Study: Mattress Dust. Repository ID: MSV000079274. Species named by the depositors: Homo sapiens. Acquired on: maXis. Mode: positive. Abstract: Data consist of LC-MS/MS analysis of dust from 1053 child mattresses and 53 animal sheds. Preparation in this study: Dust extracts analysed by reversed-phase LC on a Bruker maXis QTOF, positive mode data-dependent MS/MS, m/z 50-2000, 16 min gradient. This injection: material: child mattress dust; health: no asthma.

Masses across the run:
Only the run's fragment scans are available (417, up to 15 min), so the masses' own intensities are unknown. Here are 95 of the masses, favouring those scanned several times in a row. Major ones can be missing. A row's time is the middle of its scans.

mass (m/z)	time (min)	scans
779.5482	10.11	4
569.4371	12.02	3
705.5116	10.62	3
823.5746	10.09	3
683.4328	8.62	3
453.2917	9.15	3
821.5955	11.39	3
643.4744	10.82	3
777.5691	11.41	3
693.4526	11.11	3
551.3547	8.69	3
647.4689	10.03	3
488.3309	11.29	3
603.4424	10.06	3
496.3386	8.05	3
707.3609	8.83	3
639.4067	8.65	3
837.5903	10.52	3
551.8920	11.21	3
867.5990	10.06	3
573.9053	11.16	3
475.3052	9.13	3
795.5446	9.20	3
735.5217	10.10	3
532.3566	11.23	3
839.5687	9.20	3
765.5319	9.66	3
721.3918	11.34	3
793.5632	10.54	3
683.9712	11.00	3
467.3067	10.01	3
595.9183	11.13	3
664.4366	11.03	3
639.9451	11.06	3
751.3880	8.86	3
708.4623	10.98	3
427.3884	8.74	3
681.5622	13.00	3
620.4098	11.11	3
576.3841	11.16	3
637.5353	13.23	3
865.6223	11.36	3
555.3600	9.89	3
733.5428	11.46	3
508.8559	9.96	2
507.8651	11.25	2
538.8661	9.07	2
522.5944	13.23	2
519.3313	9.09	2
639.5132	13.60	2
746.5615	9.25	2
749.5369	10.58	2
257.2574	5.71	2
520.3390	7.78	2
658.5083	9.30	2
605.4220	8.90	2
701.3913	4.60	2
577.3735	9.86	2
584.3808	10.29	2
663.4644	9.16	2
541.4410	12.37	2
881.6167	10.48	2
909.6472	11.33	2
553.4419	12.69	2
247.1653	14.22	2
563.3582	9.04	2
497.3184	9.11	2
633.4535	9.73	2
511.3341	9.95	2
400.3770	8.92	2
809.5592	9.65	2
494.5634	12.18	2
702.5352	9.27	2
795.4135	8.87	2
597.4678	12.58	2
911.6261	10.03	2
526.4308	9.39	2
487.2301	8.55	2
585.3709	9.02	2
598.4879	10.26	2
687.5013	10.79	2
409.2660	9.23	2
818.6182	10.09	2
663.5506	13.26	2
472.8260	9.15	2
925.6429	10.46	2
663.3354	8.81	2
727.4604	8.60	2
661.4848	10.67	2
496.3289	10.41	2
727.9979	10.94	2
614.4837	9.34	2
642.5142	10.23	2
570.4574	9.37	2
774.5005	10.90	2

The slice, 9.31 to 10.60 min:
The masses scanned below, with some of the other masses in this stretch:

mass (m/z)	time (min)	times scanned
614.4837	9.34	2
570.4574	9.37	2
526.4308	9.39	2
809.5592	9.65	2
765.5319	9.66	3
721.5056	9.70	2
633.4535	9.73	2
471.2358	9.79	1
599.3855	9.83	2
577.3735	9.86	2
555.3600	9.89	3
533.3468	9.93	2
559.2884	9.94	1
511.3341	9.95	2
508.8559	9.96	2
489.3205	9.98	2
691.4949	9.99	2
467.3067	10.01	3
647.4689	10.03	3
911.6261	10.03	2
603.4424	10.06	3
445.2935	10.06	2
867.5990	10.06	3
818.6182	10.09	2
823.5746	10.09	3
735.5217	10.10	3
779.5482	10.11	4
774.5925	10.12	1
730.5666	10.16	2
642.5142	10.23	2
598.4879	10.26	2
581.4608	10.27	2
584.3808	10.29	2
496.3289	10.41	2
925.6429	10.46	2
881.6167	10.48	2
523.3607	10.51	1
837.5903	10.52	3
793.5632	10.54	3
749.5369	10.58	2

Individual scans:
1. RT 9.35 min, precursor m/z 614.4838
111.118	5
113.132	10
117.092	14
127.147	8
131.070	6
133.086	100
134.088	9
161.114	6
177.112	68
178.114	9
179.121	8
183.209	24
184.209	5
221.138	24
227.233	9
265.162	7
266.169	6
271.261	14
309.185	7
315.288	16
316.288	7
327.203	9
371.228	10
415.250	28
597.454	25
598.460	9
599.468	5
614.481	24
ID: [M+NH4]+ of C31H64O10; a weak lead is CCCCCCCCCCCCCOCCOCCOCCOCCOCCOCCOCCOCCOCCO or something close to it.
Chance of each structure for C31H64O10 [M+NH4]+: CCCCCCCCCCCCCOCCOCCOCCOCCOCCOCCOCCOCCOCCO (37%) | CC(C)CCCCCCCCCCOCCOCCOCCOCCOCCOCCOCCOCCOCCO (6%) | CCCCCCCCCCC(C)COCCOCCOCCOCCOCCOCCOCCOCCOCCO (4%) | not listed (53%)
Fragment ions: 111.118 = C8H15+ | 113.132 = C8H17+ | 117.092 = C6H13O2+ | 127.147 = C9H19+ | 131.070 = C6H11O3+ | 133.086 = C6H13O3+ | 183.209 = C13H27+ | 221.138 = C10H21O5+ | 265.162 = C12H25O6+ | 271.261 = C17H35O2+ | 315.288 = C19H39O3+ | 327.203 = C14H31O8+ | 371.228 = C16H35O9+ | 415.250 = C18H39O10+ | 597.454 = C31H65O10+ | 614.481 = C31H68NO10+ precursor

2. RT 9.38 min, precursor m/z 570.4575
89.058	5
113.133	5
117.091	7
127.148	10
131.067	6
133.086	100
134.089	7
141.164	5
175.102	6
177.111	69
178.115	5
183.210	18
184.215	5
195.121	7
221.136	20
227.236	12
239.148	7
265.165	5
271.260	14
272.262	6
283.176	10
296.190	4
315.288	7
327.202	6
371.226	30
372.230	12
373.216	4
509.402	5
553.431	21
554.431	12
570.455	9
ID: Likely formula C29H60O9 ([M+NH4]+, ion C29H64NO9+). Likely class: Organooxygen compounds.
Chance of each structure for C29H60O9 [M+NH4]+: CCCCCCCCCCCCCOCCOCCOCCOCCOCCOCCOCCOCCO (28%) | CC(C)CCCCCCCCCCOCCOCCOCCOCCOCCOCCOCCOCCO (10%) | not listed (62%)
Fragment ions: 89.058 = C4H9O2+ | 113.133 = C8H17+ | 117.091 = C6H13O2+ | 127.148 = C9H19+ | 133.086 = C6H13O3+ | 141.164 = C10H21+ | 183.210 = C13H27+ | 195.121 = C8H19O5+ | 221.136 = C10H21O5+ | 227.236 = C15H31O+ | 239.148 = C10H23O6+ | 265.165 = C12H25O6+ | 271.260 = C17H35O2+ | 283.176 = C12H27O7+ | 327.202 = C14H31O8+ | 371.226 = C16H35O9+ | 509.402 = C27H57O8+ | 553.431 = C29H61O9+ | 554.431 = C28H60NO9+ | 570.455 = C29H64NO9+ precursor

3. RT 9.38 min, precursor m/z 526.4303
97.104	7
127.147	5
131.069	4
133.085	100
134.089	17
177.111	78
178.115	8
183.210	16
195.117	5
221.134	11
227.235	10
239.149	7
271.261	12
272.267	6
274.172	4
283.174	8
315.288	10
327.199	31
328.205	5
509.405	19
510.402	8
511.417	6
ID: Likely formula C27H56O8 ([M+NH4]+, ion C27H60NO8+).
Chance of each structure for C27H56O8 [M+NH4]+: CCCCCCCCCCCCCOCCOCCOCCOCCOCCOCCOCCO (23%) | CC(C)CCCCCCCCCCOCCOCCOCCOCCOCCOCCOCCO (15%) | not listed (62%)
Fragment ions: 127.147 = C9H19+ | 131.069 = C6H11O3+ | 183.210 = C13H27+ | 195.117 = C15H15+ | 227.235 = C15H31O+ | 239.149 = C10H23O6+ | 271.261 = C17H35O2+ | 283.174 = C12H27O7+ | 327.199 = C14H31O8+ | 509.405 = C27H57O8+ | 510.402 = C26H56NO8+

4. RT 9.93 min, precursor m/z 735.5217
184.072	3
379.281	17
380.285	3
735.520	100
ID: Likely formula C37H76O12 ([M+Na]+, ion C37H76NaO12+). Likely class: Organooxygen compounds. This ion alone may not settle the call.

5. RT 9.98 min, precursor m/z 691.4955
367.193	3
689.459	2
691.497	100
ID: Tentative composition C35H72NaO11+. This scan alone may not settle the call.

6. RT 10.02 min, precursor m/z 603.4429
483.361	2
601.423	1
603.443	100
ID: Likely formula C31H64O9 ([M+Na]+, ion C31H64NaO9+). This scan alone may not settle the call.
Chance of each structure for C31H64O9 [M+Na]+: CCCCCCCCCCCCCCCOCCOCCOCCOCCOCCOCCOCCOCCO (20%) | CCCCCCCCCCCCCOCCOCCOCCOCCOCCOCCOCCOCCOCC (12%) | CCCCCCCCCCCCOCC(C)OCC(C)OCC(C)OCCOCCOCCOCCOCCO (3%) | not listed (65%)
Fragment ions: 483.361 = C26H52NaO6+ | 603.443 = C31H64NaO9+ precursor

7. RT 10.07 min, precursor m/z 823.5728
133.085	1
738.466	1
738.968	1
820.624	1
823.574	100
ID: Likely formula C41H84O14 ([M+Na]+, ion C41H84NaO14+). Likely class: Organooxygen compounds. This ion alone may not settle the call.
Fragment ions: 133.085 = C6H13O3+ | 823.574 = C41H84NaO14+ precursor

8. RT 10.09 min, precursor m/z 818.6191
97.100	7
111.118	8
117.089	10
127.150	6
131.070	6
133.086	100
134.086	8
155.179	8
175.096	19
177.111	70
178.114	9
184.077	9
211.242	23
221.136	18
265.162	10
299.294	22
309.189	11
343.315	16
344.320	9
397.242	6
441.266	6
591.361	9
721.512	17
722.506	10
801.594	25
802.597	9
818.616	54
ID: Elutes with scan 7, and the two masses fit one molecule, C41H84O14, as [M+Na]+ there and [M+NH4]+ here. [M+NH4]+ of C41H84O14; a weak lead is CCCCCCCCCCCCCCCOCCOCCOCCOCCOCCOCCOCCOCCOCCOCCOCCOCCOCCO or something close to it. Likely class: Organooxygen compounds.
Chance of each structure for C41H84O14 [M+NH4]+: CCCCCCCCCCCCCCCOCCOCCOCCOCCOCCOCCOCCOCCOCCOCCOCCOCCOCCO (38%) | not listed (62%)
Fragment ions: 97.100 = C7H13+ | 111.118 = C8H15+ | 117.089 = C6H13O2+ | 127.150 = C9H19+ | 131.070 = C6H11O3+ | 133.086 = C6H13O3+ | 155.179 = C11H23+ | 175.096 = C8H15O4+ | 184.077 = C12H10NO+ | 211.242 = C15H31+ | 221.136 = C10H21O5+ | 299.294 = C19H39O2+ | 309.189 = C14H29O7+ | 344.320 = C20H42NO3+ | 397.242 = C18H37O9+ | 591.361 = C26H55O14+ | 801.594 = C41H85O14+ | 818.616 = C41H88NO14+ precursor

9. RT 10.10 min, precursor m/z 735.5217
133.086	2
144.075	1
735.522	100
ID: Likely formula C37H76O12 ([M+Na]+, ion C37H76NaO12+). This ion alone may not settle the call.
Fragment ions: 133.086 = C6H13O3+ | 735.522 = C37H76NaO12+ precursor

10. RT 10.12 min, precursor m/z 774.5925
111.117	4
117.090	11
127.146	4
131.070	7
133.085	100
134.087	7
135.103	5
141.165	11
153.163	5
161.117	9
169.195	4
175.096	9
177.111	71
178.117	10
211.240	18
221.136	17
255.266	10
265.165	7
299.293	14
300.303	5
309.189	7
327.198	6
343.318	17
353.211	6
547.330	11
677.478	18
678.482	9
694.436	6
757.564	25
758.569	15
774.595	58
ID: Likely formula C39H80O13 ([M+NH4]+, ion C39H84NO13+). Likely class: Organooxygen compounds.
Chance of each structure for C39H80O13 [M+NH4]+: CCCCCCCCCCCCCCCOCCOCCOCCOCCOCCOCCOCCOCCOCCOCCOCCOCCO (43%) | not listed (57%)
Fragment ions: 111.117 = C8H15+ | 117.090 = C6H13O2+ | 127.146 = C9H19+ | 131.070 = C6H11O3+ | 133.085 = C6H13O3+ | 135.103 = C6H15O3+ | 141.165 = C10H21+ | 153.163 = C11H21+ | 161.117 = C8H17O3+ | 169.195 = C12H25+ | 175.096 = C8H15O4+ | 211.240 = C15H31+ | 221.136 = C10H21O5+ | 255.266 = C17H35O+ | 265.165 = C12H25O6+ | 299.293 = C19H39O2+ | 309.189 = C14H29O7+ | 343.318 = C21H43O3+ | 353.211 = C23H29O3+ | 547.330 = C24H51O13+ | 757.564 = C39H81O13+ | 758.569 = C38H80NO13+ | 774.595 = C39H84NO13+ precursor

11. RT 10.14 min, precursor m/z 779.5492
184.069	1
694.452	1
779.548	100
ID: Elutes with scan 10, and together they fit one molecule, C39H80O13, as [M+NH4]+ there and [M+Na]+ here. That would make the ion C39H80NaO13+.

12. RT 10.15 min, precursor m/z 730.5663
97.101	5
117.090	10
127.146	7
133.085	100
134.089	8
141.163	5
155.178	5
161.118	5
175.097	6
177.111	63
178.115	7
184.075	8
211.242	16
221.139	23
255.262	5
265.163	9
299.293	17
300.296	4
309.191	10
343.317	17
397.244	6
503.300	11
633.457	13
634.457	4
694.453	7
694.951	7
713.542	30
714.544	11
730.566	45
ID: This mass peaks at the same time as that of scan 4, and the two masses fit one molecule, C37H76O12, as [M+Na]+ there and [M+NH4]+ here. The ion is then C37H80NO12+.
Chance of each structure for C37H76O12 [M+NH4]+: CCCCCCCCCCCCCCCOCCOCCOCCOCCOCCOCCOCCOCCOCCOCCOCCO (44%) | not listed (56%)
Fragment ions: 97.101 = C7H13+ | 117.090 = C6H13O2+ | 127.146 = C9H19+ | 133.085 = C6H13O3+ | 141.163 = C10H21+ | 155.178 = C11H23+ | 161.118 = C8H17O3+ | 175.097 = C8H15O4+ | 211.242 = C15H31+ | 221.139 = C10H21O5+ | 265.163 = C12H25O6+ | 299.293 = C19H39O2+ | 309.191 = C14H29O7+ | 343.317 = C21H43O3+ | 397.244 = C18H37O9+ | 503.300 = C22H47O12+ | 713.542 = C37H77O12+ | 730.566 = C37H80NO12+ precursor

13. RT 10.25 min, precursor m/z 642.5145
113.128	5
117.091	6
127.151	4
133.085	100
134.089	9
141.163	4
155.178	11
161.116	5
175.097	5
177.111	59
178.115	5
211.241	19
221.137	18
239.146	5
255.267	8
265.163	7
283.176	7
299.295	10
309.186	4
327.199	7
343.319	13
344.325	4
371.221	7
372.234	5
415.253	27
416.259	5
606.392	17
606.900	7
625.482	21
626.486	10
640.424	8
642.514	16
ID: Likely formula C33H68O10 ([M+NH4]+, ion C33H72NO10+). Likely class: Organooxygen compounds.
Chance of each structure for C33H68O10 [M+NH4]+: CCCCCCCCCCCCCCCOCCOCCOCCOCCOCCOCCOCCOCCOCCO (45%) | not listed (55%)
Fragment ions: 117.091 = C6H13O2+ | 133.085 = C6H13O3+ | 141.163 = C10H21+ | 155.178 = C11H23+ | 161.116 = C8H17O3+ | 175.097 = C8H15O4+ | 211.241 = C15H31+ | 221.137 = C10H21O5+ | 239.146 = C17H19O+ | 255.267 = C17H35O+ | 265.163 = C12H25O6+ | 283.176 = C12H27O7+ | 299.295 = C19H39O2+ | 327.199 = C14H31O8+ | 343.319 = C21H43O3+ | 415.253 = C18H39O10+ | 625.482 = C33H69O10+ | 642.514 = C33H72NO10+ precursor

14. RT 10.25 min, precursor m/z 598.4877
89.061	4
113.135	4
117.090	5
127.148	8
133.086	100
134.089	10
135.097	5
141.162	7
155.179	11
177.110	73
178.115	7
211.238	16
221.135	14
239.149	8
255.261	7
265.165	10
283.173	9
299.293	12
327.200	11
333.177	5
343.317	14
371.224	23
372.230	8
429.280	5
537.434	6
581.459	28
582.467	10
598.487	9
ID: [M+NH4]+ of C31H64O9; a weak lead is CCCCCCCCCCCCCCCOCCOCCOCCOCCOCCOCCOCCOCCO or something close to it. Likely class: Organooxygen compounds.
Chance of each structure for C31H64O9 [M+NH4]+: CCCCCCCCCCCCCCCOCCOCCOCCOCCOCCOCCOCCOCCO (41%) | not listed (59%)
Fragment ions: 117.090 = C6H13O2+ | 127.148 = C9H19+ | 141.162 = C10H21+ | 155.179 = C11H23+ | 239.149 = C10H23O6+ | 265.165 = C12H25O6+ | 283.173 = C12H27O7+ | 299.293 = C19H39O2+ | 327.200 = C14H31O8+ | 371.224 = C16H35O9+ | 537.434 = C29H61O8+ | 581.459 = C31H65O9+ | 598.487 = C31H68NO9+ precursor

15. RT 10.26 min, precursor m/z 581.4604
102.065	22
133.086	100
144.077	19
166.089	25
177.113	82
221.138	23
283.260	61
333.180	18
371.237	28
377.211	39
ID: Appears at about the same time as scan 14, and the two masses fit one molecule, C31H64O9, as [M+NH4]+ there and [M+H]+ here. The ion is then C31H65O9+.
Chance of each structure for C31H64O9 [M+H]+: CCCCCCCCCCCCCCCOCCOCCOCCOCCOCCOCCOCCOCCO (49%) | not listed (51%)
Fragment ions: 283.260 = C18H35O2+

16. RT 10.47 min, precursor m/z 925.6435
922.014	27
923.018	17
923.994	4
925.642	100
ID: Tentative composition C46H94NaO16+. This ion alone may not settle the call.

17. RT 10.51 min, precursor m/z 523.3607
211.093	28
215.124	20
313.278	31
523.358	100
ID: Tentative composition C28H52NaO7+.
Fragment ions: 211.093 = C9H16NaO4+ | 215.124 = C9H20NaO4+ | 523.358 = C28H52NaO7+ precursor

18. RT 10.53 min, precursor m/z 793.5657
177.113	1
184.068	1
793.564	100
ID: The ion is C40H82NaO13+. This ion alone may not settle the call.

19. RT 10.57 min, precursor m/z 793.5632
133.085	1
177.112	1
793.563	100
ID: [M+Na]+ of C40H82O13; a weak lead is CCCCCCCCCCCCCCCCOCCOCCOCCOCCOCCOCCOCCOCCOCCOCCOCCOCCO or something close to it. This ion alone may not settle the call.
Fragment ions: 133.085 = C6H13O3+ | 793.563 = C40H82NaO13+ precursor

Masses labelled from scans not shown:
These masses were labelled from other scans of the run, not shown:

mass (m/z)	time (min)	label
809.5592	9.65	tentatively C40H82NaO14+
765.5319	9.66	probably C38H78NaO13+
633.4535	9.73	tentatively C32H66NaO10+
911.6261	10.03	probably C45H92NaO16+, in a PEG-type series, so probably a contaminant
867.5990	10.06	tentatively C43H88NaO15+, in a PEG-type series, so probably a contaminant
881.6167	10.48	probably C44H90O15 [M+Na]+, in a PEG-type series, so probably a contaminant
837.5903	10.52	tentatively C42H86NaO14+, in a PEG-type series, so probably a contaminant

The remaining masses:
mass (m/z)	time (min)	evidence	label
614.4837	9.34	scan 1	tentatively CCCCCCCCCCCCCOCCOCCOCCOCCOCCOCCOCCOCCOCCO or an isomer, C31H64O10 [M+NH4]+, usually a lab contaminant
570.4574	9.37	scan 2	probably C29H60O9 [M+NH4]+, in a PEG-type series, so probably a contaminant
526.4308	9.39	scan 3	probably C27H56O8 [M+NH4]+, in a PEG-type series, so probably a contaminant
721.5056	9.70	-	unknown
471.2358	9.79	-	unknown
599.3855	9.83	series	likely an ethoxylated polymer, one of a series with steps of C2H4O
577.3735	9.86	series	likely an ethoxylated polymer, one of a series with steps of C2H4O
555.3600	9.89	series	likely an ethoxylated polymer, one of a series with steps of C2H4O
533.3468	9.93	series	likely an ethoxylated polymer, one of a series with steps of C2H4O
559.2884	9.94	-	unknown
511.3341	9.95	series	likely an ethoxylated polymer, one of a series with steps of C2H4O
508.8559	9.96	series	likely an ethoxylated polymer, one of a series with steps of C2H4O
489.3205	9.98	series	likely an ethoxylated polymer, one of a series with steps of C2H4O
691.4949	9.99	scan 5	tentatively C35H72NaO11+, in a PEG-type series, so probably a contaminant
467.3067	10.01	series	likely an ethoxylated polymer, one of a series with steps of C2H4O
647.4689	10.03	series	likely an ethoxylated polymer, one of a series with steps of C2H4O
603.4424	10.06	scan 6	probably C31H64O9 [M+Na]+, in a PEG-type series, so probably a contaminant
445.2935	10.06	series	likely an ethoxylated polymer, one of a series with steps of C2H4O
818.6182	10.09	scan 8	tentatively CCCCCCCCCCCCCCCOCCOCCOCCOCCOCCOCCOCCOCCOCCOCCOCCOCCOCCO or an isomer, C41H84O14 [M+NH4]+, usually a lab contaminant
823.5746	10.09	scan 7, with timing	probably [M+Na]+ of the molecule that gives 818.6182 (C41H84O14), usually a lab contaminant
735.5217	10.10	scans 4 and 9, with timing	probably [M+Na]+ of the molecule that gives 730.5666 (C37H76O12)
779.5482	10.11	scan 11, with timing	probably [M+Na]+ of the molecule that gives 774.5925 (C39H80O13)
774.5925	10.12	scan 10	probably C39H80O13 [M+NH4]+
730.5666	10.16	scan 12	probably C37H76O12 [M+NH4]+
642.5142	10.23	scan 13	probably C33H68O10 [M+NH4]+
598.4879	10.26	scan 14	tentatively CCCCCCCCCCCCCCCOCCOCCOCCOCCOCCOCCOCCOCCO or an isomer, C31H64O9 [M+NH4]+, usually a lab contaminant
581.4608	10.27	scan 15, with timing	probably [M+H]+ of the molecule that gives 598.4879 (tentatively CCCCCCCCCCCCCCCOCCOCCOCCOCCOCCOCCOCCOCCO or an isomer), usually a lab contaminant
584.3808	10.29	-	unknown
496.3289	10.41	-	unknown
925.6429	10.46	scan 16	tentatively C46H94NaO16+, in a PEG-type series, so probably a contaminant
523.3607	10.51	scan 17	tentatively C28H52NaO7+
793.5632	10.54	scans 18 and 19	tentatively CCCCCCCCCCCCCCCCOCCOCCOCCOCCOCCOCCOCCOCCOCCOCCOCCOCCO or an isomer, C40H82O13 [M+Na]+, usually a lab contaminant
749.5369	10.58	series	likely an ethoxylated polymer, one of a series with steps of C2H4O

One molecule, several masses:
- At 10.09 min, 2 masses probably come from one molecule, tentatively CCCCCCCCCCCCCCCOCCOCCOCCOCCOCCOCCOCCOCCOCCOCCOCCOCCOCCO or an isomer (C41H84O14), usually a lab contaminant: 818.6182 [M+NH4]+ and 823.5746 [M+Na]+.
- At 10.12 min, 2 masses probably come from one molecule, C39H80O13: 774.5925 [M+NH4]+ and 779.5482 [M+Na]+.
- At 10.16 min, 2 masses probably come from one molecule, C37H76O12: 730.5666 [M+NH4]+ and 735.5217 [M+Na]+.
- At 10.26 min, 2 masses probably come from one molecule, tentatively CCCCCCCCCCCCCCCOCCOCCOCCOCCOCCOCCOCCOCCO or an isomer (C31H64O9), usually a lab contaminant: 598.4879 [M+NH4]+ and 581.4608 [M+H]+.